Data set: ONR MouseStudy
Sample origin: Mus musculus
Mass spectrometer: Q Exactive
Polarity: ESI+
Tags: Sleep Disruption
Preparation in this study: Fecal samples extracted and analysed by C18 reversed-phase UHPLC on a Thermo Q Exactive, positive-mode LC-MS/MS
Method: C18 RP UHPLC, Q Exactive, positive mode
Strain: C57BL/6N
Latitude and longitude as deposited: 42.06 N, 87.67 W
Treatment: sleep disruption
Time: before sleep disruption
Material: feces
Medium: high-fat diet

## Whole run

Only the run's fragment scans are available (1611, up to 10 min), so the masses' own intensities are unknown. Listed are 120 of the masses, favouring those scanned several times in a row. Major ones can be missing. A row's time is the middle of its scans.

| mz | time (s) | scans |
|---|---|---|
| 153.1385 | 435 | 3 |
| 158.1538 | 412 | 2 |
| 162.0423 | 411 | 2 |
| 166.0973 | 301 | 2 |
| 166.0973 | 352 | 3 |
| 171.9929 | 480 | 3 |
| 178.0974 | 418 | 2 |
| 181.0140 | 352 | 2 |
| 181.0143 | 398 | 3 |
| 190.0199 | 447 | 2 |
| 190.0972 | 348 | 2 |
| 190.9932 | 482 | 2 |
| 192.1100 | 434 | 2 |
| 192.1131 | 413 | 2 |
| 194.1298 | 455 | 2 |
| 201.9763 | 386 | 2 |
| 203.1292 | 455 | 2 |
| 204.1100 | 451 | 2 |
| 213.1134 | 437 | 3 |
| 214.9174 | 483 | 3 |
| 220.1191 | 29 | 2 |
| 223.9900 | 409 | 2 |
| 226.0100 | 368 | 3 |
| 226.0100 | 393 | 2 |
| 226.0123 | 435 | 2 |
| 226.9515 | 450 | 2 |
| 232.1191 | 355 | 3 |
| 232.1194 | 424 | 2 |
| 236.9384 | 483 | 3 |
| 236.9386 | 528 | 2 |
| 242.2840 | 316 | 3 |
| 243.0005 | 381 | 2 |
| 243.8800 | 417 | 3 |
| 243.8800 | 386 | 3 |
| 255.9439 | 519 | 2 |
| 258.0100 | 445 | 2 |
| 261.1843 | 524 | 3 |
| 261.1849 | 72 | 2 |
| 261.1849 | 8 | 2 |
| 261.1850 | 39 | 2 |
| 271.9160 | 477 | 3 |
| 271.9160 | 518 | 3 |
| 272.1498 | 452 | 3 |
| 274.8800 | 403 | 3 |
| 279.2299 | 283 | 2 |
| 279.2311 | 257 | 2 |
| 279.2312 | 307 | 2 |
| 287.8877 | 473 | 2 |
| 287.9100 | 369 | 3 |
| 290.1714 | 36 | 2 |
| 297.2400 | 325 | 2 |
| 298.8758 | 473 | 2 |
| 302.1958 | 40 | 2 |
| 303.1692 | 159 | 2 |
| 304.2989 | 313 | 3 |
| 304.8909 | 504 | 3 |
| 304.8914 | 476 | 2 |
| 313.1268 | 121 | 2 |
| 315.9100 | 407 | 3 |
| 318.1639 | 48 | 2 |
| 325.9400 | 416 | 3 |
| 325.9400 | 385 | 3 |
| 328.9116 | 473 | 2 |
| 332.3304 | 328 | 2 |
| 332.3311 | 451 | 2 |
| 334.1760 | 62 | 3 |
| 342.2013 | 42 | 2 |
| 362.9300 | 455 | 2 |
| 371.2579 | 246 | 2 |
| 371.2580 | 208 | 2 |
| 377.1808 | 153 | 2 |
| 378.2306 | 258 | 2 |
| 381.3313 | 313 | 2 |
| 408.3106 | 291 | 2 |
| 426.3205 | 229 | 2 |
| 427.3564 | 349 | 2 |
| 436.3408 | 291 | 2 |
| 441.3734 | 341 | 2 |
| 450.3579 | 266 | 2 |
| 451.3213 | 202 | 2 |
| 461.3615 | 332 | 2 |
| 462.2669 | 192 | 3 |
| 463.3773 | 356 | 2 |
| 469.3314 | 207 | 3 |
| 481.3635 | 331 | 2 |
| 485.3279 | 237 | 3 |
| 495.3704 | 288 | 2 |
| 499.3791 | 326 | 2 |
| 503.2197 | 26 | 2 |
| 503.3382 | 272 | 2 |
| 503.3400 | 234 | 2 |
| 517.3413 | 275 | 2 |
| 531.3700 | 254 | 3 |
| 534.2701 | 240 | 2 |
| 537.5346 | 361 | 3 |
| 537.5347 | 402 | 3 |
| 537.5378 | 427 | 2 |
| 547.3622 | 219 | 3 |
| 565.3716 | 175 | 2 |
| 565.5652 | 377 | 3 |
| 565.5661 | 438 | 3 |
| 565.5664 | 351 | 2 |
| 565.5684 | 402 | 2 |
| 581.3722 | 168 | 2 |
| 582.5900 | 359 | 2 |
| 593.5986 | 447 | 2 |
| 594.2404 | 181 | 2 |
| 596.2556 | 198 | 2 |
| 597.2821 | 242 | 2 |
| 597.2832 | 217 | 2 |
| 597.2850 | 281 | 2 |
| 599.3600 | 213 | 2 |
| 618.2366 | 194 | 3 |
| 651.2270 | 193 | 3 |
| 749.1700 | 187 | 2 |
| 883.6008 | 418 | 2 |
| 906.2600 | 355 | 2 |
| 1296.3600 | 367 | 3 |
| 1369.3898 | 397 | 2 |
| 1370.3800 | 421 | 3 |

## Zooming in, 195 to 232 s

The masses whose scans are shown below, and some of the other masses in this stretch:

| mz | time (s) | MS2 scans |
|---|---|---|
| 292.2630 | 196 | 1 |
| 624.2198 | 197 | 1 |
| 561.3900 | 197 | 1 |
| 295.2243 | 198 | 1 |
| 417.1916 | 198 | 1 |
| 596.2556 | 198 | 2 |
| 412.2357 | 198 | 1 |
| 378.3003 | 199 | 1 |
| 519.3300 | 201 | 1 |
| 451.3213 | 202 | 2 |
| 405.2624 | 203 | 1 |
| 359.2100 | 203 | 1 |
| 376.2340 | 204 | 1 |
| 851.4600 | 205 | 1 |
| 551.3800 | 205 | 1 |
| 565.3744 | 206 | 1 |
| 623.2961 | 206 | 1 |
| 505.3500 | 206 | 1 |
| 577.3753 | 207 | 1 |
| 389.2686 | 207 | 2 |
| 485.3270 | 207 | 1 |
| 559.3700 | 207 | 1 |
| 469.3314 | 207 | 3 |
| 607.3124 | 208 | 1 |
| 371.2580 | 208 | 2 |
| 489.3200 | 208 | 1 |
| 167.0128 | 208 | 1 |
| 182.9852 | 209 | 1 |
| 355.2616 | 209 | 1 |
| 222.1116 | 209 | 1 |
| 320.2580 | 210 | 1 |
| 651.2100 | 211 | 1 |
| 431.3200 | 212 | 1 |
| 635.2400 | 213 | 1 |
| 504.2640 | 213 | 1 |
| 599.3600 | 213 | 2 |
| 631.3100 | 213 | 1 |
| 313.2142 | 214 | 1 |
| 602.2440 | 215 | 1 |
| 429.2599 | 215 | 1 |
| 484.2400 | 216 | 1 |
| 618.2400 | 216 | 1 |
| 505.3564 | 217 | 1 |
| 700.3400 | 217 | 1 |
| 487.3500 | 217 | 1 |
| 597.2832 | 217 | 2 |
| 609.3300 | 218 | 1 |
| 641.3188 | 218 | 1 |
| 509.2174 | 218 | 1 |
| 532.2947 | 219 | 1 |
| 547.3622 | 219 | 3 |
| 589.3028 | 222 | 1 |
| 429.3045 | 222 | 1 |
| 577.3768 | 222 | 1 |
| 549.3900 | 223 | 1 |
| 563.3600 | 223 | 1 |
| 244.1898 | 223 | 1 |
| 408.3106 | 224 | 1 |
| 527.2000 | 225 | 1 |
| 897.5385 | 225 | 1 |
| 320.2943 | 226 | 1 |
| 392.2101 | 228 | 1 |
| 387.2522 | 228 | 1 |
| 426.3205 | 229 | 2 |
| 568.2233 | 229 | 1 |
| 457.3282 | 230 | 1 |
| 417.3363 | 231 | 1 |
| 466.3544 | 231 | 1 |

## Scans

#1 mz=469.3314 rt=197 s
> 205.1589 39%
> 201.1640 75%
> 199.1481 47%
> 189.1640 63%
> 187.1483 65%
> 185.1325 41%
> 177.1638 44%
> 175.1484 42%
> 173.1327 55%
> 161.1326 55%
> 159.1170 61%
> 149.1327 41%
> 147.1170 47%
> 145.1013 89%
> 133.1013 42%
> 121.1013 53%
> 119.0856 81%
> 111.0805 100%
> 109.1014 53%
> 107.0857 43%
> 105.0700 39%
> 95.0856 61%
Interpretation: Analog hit: Betulonic acid | C=C(C)C1CCC2(C(=O)O)CCC3(C)C(CCC4C5(C)CCC(=O)C(C)(C)C5CCC43C)C12 | [M+H]+ | delta +13.9793 | +O -H2. So [M+H]+ of C30H44O4. Likely change: CH2 oxidized to a carbonyl. Treat the relationship as a lead only.
Peak assignments: 205.1589 C14H21O+; 201.1640 C15H21+; 189.1640 C14H21+; 187.1483 C14H19+; 185.1325 C14H17+; 177.1638 C13H21+; 175.1484 C13H19+; 173.1327 C13H17+; 161.1326 C12H17+; 159.1170 C12H15+; 149.1327 C11H17+; 147.1170 C11H15+; 145.1013 C11H13+; 133.1013 C10H13+; 121.1013 C9H13+; 119.0856 C9H11+; 109.1014 C8H13+; 107.0857 C8H11+; 105.0700 C8H9+; 95.0856 C7H11+

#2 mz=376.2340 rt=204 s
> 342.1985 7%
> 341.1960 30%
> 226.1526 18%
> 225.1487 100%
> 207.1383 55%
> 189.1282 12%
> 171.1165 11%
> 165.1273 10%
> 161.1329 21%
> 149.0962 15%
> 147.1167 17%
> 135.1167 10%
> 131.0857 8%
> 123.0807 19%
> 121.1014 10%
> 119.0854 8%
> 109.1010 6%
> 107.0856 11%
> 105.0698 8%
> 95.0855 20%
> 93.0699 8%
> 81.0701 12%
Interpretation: C18H34NO7+; most likely C18H30O7 as [M+NH4]+. No structure assigned.
Peak assignments: 341.1960 C18H29O6+ loss of H2O + NH3; 225.1487 C13H21O3+; 189.1282 C13H17O+; 171.1165 C13H15+; 165.1273 C11H17O+; 161.1329 C12H17+; 149.0962 C10H13O+; 147.1167 C11H15+; 135.1167 C10H15+; 131.0857 C10H11+; 123.0807 C8H11O+; 121.1014 C9H13+; 119.0854 C9H11+; 109.1010 C8H13+; 107.0856 C8H11+; 105.0698 C8H9+; 95.0855 C7H11+; 93.0699 C7H9+; 81.0701 C6H9+

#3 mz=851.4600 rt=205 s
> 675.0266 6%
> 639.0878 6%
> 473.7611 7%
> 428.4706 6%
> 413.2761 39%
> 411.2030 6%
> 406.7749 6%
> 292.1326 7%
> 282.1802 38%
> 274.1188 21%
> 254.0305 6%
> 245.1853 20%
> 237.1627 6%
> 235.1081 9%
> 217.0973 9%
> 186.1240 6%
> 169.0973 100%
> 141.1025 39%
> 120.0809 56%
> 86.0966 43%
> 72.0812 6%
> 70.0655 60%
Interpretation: C43H63N8O10+; most likely C43H62N8O10 as [M+H]+. No structure assigned.
Peak assignments: 282.1802 C14H24N3O3+; 274.1188 C14H16N3O3+; 237.1627 C18H21+; 235.1081 C12H15N2O3+; 217.0973 C12H13N2O2+; 186.1240 C8H16N3O2+; 169.0973 C8H13N2O2+; 141.1025 C7H13N2O+; 120.0809 C8H10N+; 86.0966 C5H12N+; 72.0812 C4H10N+; 70.0655 C4H8N+
Candidates for C43H62N8O10 [M+H]+, with the chance of each: CC(C)CC(NC(=O)C(CC(C)C)NC(=O)C(C)NC(=O)C1CCCN1C(=O)C(Cc1ccccc1)NC(=O)CNC(=O)C(CO)NC(=O)C(N)Cc1ccccc1)C(=O)O (in silico), p=0.10; none of these, p=0.90

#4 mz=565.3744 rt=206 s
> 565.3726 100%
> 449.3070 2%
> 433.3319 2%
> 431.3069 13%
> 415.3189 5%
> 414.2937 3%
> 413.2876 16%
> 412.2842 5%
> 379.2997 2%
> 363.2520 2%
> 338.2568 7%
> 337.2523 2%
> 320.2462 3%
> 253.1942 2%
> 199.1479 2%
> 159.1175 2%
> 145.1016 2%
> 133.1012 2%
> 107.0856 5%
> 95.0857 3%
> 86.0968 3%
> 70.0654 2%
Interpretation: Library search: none. No confident formula. Neutral losses: C5H8O4 to 433.3319. Low-mass fragments fit 159.1175 C12H15+, 145.1016 C11H13+, 133.1012 C10H13+, 107.0856 C8H11+, 95.0857 C7H11+, 86.0968 C5H12N+, 70.0654 C4H8N+. Possible markers: 86.0968 (leucine or isoleucine immonium).

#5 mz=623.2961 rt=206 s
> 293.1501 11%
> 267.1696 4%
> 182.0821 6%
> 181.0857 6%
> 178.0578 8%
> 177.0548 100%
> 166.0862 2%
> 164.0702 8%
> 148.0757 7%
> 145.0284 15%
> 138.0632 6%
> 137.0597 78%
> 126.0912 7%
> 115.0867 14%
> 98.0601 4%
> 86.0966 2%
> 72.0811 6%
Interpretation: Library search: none. No confident formula. Low-mass fragments fit 115.0867 C5H11N2O+, 72.0811 C4H10N+.

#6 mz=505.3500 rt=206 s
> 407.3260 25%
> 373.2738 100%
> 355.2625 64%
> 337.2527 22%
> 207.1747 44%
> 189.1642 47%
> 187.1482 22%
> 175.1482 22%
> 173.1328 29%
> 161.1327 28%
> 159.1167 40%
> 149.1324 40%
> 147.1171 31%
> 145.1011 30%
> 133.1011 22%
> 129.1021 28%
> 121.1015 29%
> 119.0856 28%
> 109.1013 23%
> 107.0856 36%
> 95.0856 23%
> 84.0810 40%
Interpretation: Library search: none. No confident formula. Low-mass fragments fit 173.1328 C13H17+, 161.1327 C12H17+, 159.1167 C12H15+, 149.1324 C11H17+, 147.1171 C11H15+, 145.1011 C11H13+, 133.1011 C10H13+, 121.1015 C9H13+, 119.0856 C9H11+, 109.1013 C8H13+, 107.0856 C8H11+, 95.0856 C7H11+, 84.0810 C5H10N+. Possible markers: 84.0810 (lysine or pipecolate immonium).

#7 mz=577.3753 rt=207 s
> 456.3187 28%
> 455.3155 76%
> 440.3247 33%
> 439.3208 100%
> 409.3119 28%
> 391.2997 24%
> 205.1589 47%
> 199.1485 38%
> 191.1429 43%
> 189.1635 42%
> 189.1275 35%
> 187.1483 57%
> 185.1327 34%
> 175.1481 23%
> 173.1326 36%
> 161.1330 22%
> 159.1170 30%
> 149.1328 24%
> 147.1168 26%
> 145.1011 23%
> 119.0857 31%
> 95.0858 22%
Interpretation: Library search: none. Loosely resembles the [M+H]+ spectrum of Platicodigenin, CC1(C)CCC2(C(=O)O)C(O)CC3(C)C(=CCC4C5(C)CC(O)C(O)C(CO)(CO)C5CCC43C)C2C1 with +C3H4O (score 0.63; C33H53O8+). No confident formula. Low-mass fragments fit 173.1326 C13H17+, 161.1330 C12H17+, 159.1170 C12H15+, 149.1328 C11H17+, 147.1168 C11H15+, 145.1011 C11H13+, 119.0857 C9H11+, 95.0858 C7H11+.

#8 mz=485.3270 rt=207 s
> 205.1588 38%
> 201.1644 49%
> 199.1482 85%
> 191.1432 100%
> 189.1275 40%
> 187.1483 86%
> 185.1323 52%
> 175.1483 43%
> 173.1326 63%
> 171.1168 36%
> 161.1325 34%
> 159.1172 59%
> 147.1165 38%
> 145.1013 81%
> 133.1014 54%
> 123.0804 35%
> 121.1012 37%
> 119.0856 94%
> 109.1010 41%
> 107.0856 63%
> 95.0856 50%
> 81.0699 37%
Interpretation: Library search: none. No confident formula. Low-mass fragments fit 173.1326 C13H17+, 171.1168 C13H15+, 161.1325 C12H17+, 159.1172 C12H15+, 145.1013 C11H13+, 133.1014 C10H13+, 121.1012 C9H13+, 119.0856 C9H11+, 109.1010 C8H13+, 107.0856 C8H11+, 95.0856 C7H11+, 81.0699 C6H9+.

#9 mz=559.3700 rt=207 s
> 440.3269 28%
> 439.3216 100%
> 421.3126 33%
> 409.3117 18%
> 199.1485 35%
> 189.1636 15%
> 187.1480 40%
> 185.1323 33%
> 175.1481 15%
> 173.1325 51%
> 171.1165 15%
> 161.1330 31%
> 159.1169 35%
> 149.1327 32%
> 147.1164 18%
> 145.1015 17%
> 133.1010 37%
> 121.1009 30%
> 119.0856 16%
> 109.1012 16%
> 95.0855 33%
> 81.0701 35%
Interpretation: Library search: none. No confident formula. Low-mass fragments fit 173.1325 C13H17+, 161.1330 C12H17+, 159.1169 C12H15+, 149.1327 C11H17+, 145.1015 C11H13+, 133.1010 C10H13+, 119.0856 C9H11+, 109.1012 C8H13+, 95.0855 C7H11+, 81.0701 C6H9+.

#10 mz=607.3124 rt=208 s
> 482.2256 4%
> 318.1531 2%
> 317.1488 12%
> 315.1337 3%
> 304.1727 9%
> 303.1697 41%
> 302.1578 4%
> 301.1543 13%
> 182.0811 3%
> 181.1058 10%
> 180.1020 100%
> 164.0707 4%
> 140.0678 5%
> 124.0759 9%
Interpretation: C33H43N4O7+; most likely C33H42N4O7 as [M+H]+. No structure assigned. Class: Tetrapyrroles and derivatives.
Peak assignments: 317.1488 C17H21N2O4+; 303.1697 C17H23N2O3+; 301.1543 C17H21N2O3+; 180.1020 C10H14NO2+; 124.0759 C7H10NO+

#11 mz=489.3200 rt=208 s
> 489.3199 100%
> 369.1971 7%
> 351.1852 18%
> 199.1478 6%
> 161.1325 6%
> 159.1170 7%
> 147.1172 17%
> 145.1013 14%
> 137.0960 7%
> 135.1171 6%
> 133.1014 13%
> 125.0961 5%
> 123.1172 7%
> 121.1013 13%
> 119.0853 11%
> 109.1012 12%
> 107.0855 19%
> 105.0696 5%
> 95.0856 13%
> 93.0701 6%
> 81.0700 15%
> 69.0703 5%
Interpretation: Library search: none. No confident formula. Low-mass fragments fit 161.1325 C12H17+, 159.1170 C12H15+, 147.1172 C11H15+, 145.1013 C11H13+, 135.1171 C10H15+, 133.1014 C10H13+, 123.1172 C9H15+, 121.1013 C9H13+, 109.1012 C8H13+, 107.0855 C8H11+, 105.0696 C8H9+, 95.0856 C7H11+, 93.0701 C7H9+, 81.0700 C6H9+, 69.0703 C5H9+.

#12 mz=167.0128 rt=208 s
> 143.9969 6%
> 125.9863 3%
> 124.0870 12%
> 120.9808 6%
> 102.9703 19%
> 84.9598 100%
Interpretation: Reads as inorganic or metal-containing ion.

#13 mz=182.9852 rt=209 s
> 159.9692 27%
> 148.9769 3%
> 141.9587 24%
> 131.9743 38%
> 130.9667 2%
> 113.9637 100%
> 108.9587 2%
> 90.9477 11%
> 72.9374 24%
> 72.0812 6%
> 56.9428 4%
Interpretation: Reads as inorganic or metal-containing ion.

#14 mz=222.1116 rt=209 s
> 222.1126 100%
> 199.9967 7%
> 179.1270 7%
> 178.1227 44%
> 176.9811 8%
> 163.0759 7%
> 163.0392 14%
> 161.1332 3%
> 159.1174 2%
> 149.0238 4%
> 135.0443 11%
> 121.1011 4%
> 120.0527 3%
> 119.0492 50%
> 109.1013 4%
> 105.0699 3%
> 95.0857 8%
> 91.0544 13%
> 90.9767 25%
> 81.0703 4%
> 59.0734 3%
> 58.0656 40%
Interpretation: Ion formula C12H16NO3+; adduct and structure open.
Peak assignments: 222.1126 precursor; 178.1227 C11H16NO+ loss of CO2; 163.0759 C10H11O2+ loss of C2H5NO; 163.0392 C9H7O3+ loss of C3H9N; 149.0238 C8H5O3+ loss of C4H11N; 135.0443 C8H7O2+ loss of C4H9NO; 121.1011 C9H13+; 119.0492 C8H7O+; 109.1013 C8H13+; 105.0699 C8H9+; 95.0857 C7H11+; 91.0544 C7H7+; 81.0703 C6H9+; 58.0656 C3H8N+
Candidates for C12H16NO3 [M]+, with the chance of each: C[N+](C)(C)CC(=O)c1ccc(C(=O)O)cc1 (in silico), p=0.09; C[N+](C)(C)C(C(=O)O)C(=O)c1ccccc1 (in silico), p=0.07; none of these, p=0.84

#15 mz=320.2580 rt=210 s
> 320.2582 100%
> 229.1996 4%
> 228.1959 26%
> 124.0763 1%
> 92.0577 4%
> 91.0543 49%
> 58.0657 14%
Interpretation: C20H34NO2+; most likely C20H34NO2 as [M]+. No structure assigned.
Peak assignments: 320.2582 precursor; 228.1959 C13H26NO2+ loss of C7H8; 91.0543 C7H7+; 58.0657 C3H8N+
Candidates for C20H34NO2 [M]+, with the chance of each: C[N+](C)(CCCCCCCCCCC(=O)O)Cc1ccccc1 (in silico), p=0.17; none of these, p=0.83

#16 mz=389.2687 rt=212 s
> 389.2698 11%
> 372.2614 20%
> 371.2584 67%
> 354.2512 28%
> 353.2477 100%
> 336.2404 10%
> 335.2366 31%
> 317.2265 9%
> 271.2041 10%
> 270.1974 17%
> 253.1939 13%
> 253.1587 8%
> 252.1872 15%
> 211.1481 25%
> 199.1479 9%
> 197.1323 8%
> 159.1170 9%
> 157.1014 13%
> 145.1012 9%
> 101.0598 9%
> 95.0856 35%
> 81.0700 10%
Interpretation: Ion formula C24H37O4+; adduct and structure open. Class: Steroids and steroid derivatives. May be an in-source fragment.
Peak assignments: 389.2698 precursor; 371.2584 C24H35O3+ loss of H2O; 353.2477 C24H33O2+ loss of 2 H2O; 335.2366 C24H31O+ loss of 3 H2O; 317.2265 C24H29+; 271.2041 C19H27O+; 253.1939 C19H25+; 211.1481 C16H19+; 199.1479 C15H19+; 197.1323 C15H17+; 159.1170 C12H15+; 157.1014 C12H13+; 145.1012 C11H13+; 101.0598 C5H9O2+; 95.0856 C7H11+; 81.0700 C6H9+

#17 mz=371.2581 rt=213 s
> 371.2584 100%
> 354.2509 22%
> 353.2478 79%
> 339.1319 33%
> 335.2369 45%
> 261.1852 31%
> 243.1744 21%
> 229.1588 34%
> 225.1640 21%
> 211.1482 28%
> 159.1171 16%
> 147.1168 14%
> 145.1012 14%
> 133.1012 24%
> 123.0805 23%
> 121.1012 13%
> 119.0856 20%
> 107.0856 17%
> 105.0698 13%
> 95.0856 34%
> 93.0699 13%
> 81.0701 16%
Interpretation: Ion formula C24H35O3+; adduct and structure open. May be an in-source fragment.
Peak assignments: 371.2584 precursor; 353.2478 C24H33O2+ loss of H2O; 335.2369 C24H31O+ loss of 2 H2O; 261.1852 C17H25O2+; 243.1744 C17H23O+; 229.1588 C16H21O+; 225.1640 C17H21+; 211.1482 C16H19+; 159.1171 C12H15+; 147.1168 C11H15+; 145.1012 C11H13+; 133.1012 C10H13+; 123.0805 C8H11O+; 121.1012 C9H13+; 119.0856 C9H11+; 107.0856 C8H11+; 105.0698 C8H9+; 95.0856 C7H11+; 93.0699 C7H9+; 81.0701 C6H9+

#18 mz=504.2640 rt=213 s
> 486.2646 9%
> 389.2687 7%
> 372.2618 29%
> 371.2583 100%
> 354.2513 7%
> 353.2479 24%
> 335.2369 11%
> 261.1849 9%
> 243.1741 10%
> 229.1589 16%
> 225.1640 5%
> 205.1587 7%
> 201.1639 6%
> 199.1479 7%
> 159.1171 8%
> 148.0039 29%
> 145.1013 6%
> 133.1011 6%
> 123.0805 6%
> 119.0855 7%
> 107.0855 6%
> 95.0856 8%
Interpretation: Ion formula C24H42NO8S+; adduct and structure open. Class: Steroids and steroid derivatives.
Peak assignments: 389.2687 C21H41O4S+; 371.2583 C21H39O3S+; 353.2479 C21H37O2S+; 261.1849 C17H25O2+; 243.1741 C17H23O+; 229.1589 C16H21O+; 225.1640 C17H21+; 205.1587 C14H21O+; 201.1639 C15H21+; 199.1479 C15H19+; 159.1171 C12H15+; 145.1013 C11H13+; 133.1011 C10H13+; 123.0805 C8H11O+; 119.0855 C9H11+; 107.0855 C8H11+; 95.0856 C7H11+

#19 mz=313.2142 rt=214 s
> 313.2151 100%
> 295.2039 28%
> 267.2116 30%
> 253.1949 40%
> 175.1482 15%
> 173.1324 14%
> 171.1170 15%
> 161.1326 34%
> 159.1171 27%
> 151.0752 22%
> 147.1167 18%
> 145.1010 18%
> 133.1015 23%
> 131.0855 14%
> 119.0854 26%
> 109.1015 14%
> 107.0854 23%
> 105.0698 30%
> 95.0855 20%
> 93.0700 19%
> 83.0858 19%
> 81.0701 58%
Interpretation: Ion formula C21H29O2+; adduct and structure open.
Peak assignments: 313.2151 precursor; 295.2039 C21H27O+ loss of H2O; 267.2116 C20H27+ loss of CH2O2; 253.1949 C19H25+ loss of C2H4O2; 175.1482 C13H19+; 173.1324 C13H17+; 171.1170 C13H15+; 161.1326 C12H17+; 159.1171 C12H15+; 151.0752 C9H11O2+; 147.1167 C11H15+; 145.1010 C11H13+; 133.1015 C10H13+; 131.0855 C10H11+; 119.0854 C9H11+; 109.1015 C8H13+; 107.0854 C8H11+; 105.0698 C8H9+; 95.0855 C7H11+; 93.0700 C7H9+; 83.0858 C6H11+; 81.0701 C6H9+

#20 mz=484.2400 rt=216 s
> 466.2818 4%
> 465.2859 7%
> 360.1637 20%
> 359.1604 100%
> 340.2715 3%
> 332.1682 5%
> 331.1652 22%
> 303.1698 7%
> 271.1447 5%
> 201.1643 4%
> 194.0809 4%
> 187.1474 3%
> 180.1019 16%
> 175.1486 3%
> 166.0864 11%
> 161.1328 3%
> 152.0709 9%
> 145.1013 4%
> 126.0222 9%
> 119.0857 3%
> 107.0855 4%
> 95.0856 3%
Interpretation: C26H34N3O6+; most likely C26H33N3O6 as [M+H]+. No structure assigned.
Peak assignments: 359.1604 C19H23N2O5+; 331.1652 C18H23N2O4+; 303.1698 C17H23N2O3+; 271.1447 C16H19N2O2+; 201.1643 C15H21+; 180.1019 C10H14NO2+; 166.0864 C9H12NO2+; 152.0709 C8H10NO2+; 107.0855 C8H11+

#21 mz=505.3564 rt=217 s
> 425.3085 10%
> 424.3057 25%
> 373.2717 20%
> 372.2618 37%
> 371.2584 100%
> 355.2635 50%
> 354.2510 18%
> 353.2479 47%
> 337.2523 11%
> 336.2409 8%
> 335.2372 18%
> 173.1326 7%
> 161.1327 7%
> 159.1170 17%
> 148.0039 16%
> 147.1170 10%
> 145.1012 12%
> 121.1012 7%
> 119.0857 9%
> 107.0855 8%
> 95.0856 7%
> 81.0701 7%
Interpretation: Ion formula C30H49O6+; adduct and structure open. This scan alone may not settle the call.
Peak assignments: 373.2717 C24H37O3+; 371.2584 C24H35O3+; 355.2635 C24H35O2+; 173.1326 C13H17+; 161.1327 C12H17+; 159.1170 C12H15+; 147.1170 C11H15+; 145.1012 C11H13+; 121.1012 C9H13+; 119.0857 C9H11+; 107.0855 C8H11+; 95.0856 C7H11+; 81.0701 C6H9+

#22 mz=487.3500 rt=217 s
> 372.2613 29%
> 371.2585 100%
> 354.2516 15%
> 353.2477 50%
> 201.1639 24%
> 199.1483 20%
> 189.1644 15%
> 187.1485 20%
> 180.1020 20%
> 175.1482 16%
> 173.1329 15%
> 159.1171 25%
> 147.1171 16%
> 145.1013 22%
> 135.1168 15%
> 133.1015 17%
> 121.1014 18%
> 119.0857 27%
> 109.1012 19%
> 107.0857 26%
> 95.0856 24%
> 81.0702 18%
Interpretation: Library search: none. No confident formula. Low-mass fragments fit 173.1329 C13H17+, 159.1171 C12H15+, 147.1171 C11H15+, 145.1013 C11H13+, 135.1168 C10H15+, 133.1015 C10H13+, 121.1014 C9H13+, 119.0857 C9H11+, 109.1012 C8H13+, 107.0857 C8H11+, 95.0856 C7H11+, 81.0702 C6H9+.

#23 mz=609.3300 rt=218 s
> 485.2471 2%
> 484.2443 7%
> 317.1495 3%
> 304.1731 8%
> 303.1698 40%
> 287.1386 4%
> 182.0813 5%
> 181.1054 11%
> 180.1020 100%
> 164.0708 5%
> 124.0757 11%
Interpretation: C33H45N4O7+; most likely C33H44N4O7 as [M+H]+. No structure assigned.
Peak assignments: 303.1698 C17H23N2O3+; 287.1386 C16H19N2O3+; 182.0813 C9H12NO3+; 180.1020 C10H14NO2+; 164.0708 C9H10NO2+; 124.0757 C7H10NO+

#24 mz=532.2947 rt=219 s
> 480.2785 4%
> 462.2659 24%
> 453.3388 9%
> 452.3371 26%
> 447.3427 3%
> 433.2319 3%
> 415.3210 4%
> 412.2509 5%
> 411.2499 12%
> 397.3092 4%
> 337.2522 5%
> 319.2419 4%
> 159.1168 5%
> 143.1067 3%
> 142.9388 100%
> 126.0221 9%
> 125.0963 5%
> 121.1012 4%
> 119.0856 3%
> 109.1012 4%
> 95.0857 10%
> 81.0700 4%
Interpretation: Tentative composition C26H46NO8S+. This spectrum alone may not be enough to confirm it.

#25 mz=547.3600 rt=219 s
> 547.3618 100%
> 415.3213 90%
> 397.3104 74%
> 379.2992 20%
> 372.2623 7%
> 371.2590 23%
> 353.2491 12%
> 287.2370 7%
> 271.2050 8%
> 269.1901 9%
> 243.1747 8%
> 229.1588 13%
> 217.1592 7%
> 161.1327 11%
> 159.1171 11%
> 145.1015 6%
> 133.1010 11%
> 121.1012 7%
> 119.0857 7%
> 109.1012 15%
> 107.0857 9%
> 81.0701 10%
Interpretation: Tentative composition C32H51O7+. This scan alone may not settle the call.
Peak assignments: 547.3618 precursor; 415.3213 C27H43O3+; 397.3104 C27H41O2+; 379.2992 C27H39O+; 371.2590 C24H35O3+; 353.2491 C24H33O2+; 287.2370 C20H31O+; 271.2050 C19H27O+; 269.1901 C19H25O+; 243.1747 C17H23O+; 229.1588 C16H21O+; 217.1592 C15H21O+; 161.1327 C12H17+; 159.1171 C12H15+; 145.1015 C11H13+; 133.1010 C10H13+; 121.1012 C9H13+; 119.0857 C9H11+; 109.1012 C8H13+; 107.0857 C8H11+; 81.0701 C6H9+

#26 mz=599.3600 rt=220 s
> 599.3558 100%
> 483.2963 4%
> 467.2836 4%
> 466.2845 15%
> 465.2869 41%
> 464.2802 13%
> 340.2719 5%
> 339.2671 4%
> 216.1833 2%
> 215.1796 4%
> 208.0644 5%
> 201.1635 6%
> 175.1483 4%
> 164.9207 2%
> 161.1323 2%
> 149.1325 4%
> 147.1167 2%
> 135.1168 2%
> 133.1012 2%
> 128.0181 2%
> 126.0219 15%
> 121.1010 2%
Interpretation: C33H52NaO8+; most likely C33H52O8 as [M+Na]+. No structure assigned. This ion alone may not settle the call.
Peak assignments: 599.3558 precursor; 465.2869 C26H41O7+; 215.1796 C16H23+; 201.1635 C15H21+; 175.1483 C13H19+; 161.1323 C12H17+; 149.1325 C11H17+; 133.1012 C10H13+; 121.1010 C9H13+

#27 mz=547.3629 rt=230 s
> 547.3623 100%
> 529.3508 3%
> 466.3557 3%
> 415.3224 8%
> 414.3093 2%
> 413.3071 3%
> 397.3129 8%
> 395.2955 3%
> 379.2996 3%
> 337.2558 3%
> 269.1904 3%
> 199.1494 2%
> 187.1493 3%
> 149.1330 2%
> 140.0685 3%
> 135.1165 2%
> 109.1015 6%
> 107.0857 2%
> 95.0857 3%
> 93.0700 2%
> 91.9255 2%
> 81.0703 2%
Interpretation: Tentative composition C32H51O7+.
Peak assignments: 547.3623 precursor; 529.3508 C32H49O6+ loss of H2O; 415.3224 C27H43O3+; 413.3071 C27H41O3+; 397.3129 C27H41O2+; 395.2955 C27H39O2+; 379.2996 C27H39O+; 337.2558 C17H37O6+; 269.1904 C19H25O+; 199.1494 C15H19+; 187.1493 C14H19+; 149.1330 C11H17+; 135.1165 C10H15+; 109.1015 C8H13+; 107.0857 C8H11+; 95.0857 C7H11+; 93.0700 C7H9+; 81.0703 C6H9+

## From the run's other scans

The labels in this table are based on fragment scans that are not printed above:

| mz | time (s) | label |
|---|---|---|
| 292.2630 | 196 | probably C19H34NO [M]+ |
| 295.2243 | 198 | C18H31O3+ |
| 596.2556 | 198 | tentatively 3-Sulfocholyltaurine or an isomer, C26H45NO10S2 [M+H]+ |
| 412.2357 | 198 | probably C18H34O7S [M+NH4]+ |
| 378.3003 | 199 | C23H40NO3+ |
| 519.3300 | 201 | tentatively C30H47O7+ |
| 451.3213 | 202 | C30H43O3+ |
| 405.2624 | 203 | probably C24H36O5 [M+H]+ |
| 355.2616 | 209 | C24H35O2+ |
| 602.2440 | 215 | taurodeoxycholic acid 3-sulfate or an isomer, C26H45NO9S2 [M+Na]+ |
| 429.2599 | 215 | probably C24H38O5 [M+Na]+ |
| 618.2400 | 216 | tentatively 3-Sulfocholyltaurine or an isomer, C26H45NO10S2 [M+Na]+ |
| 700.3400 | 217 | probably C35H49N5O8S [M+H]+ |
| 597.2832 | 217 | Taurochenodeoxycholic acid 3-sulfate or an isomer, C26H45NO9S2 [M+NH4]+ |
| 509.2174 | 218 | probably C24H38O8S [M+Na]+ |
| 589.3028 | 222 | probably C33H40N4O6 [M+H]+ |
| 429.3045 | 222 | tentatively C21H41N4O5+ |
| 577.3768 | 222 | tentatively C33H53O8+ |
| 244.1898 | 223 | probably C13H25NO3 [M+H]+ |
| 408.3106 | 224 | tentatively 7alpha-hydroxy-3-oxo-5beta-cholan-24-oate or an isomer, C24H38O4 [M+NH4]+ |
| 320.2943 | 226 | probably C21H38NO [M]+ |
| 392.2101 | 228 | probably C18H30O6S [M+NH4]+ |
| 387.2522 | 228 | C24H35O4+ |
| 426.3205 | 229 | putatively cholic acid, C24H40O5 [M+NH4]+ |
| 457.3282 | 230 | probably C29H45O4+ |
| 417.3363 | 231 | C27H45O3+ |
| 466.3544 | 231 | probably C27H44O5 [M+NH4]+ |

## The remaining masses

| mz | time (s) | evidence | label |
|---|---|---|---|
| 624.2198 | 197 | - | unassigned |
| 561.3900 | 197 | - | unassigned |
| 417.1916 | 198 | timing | probably [M+Na]+ of the molecule that gives 412.2357 (C18H34O7S) |
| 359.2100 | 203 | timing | probably [M+H]+ of the molecule that gives 376.2340 (C18H30O7) |
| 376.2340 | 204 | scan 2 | probably C18H30O7 [M+NH4]+ |
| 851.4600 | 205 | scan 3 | probably C43H62N8O10 [M+H]+ |
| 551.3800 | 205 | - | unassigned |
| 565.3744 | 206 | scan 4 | unassigned |
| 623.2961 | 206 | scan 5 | unassigned |
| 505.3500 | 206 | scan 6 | unassigned |
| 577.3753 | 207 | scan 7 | unassigned |
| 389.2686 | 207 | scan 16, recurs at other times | C24H37O4+ (perhaps background, or a peak's tail) |
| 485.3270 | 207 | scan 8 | unassigned |
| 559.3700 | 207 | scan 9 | unassigned |
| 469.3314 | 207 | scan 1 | probably C30H44O4 [M+H]+ |
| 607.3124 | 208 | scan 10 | probably C33H42N4O7 [M+H]+ |
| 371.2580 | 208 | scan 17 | C24H35O3+ |
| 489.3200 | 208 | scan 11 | unassigned |
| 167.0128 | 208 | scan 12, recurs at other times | probably an inorganic or metal-containing ion (perhaps background, or a peak's tail) |
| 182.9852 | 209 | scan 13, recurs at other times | probably an inorganic or metal-containing ion (perhaps background, or a peak's tail) |
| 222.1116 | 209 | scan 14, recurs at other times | C12H16NO3+ (perhaps background, or a peak's tail) |
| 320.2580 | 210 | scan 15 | probably C20H34NO2 [M]+ |
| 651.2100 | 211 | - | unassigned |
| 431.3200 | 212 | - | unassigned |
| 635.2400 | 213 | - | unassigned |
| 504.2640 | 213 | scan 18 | C24H42NO8S+ |
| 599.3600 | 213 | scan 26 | probably C33H52O8 [M+Na]+ |
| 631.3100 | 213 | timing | probably [M+Na]+ of the molecule that gives 609.3300 (C33H44N4O7) |
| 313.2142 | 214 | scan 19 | C21H29O2+ |
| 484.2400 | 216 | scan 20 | probably C26H33N3O6 [M+H]+ |
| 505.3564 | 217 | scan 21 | probably C30H49O6+ |
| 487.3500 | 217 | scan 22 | unassigned |
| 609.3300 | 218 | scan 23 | probably C33H44N4O7 [M+H]+ |
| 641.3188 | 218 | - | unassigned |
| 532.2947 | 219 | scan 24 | tentatively C26H46NO8S+ |
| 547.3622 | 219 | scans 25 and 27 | tentatively C32H51O7+ |
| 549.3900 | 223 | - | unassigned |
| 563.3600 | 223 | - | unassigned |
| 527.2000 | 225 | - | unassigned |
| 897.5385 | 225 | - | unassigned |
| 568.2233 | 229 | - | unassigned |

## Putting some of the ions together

- At 198 s, 2 masses probably come from one molecule, C18H34O7S: 412.2357 [M+NH4]+ and 417.1916 [M+Na]+.
- At 204 s, 2 masses probably come from one molecule, C18H30O7: 376.2340 [M+NH4]+ and 359.2100 [M+H]+.
- At 218 s, 2 masses probably come from one molecule, C33H44N4O7: 609.3300 [M+H]+ and 631.3100 [M+Na]+.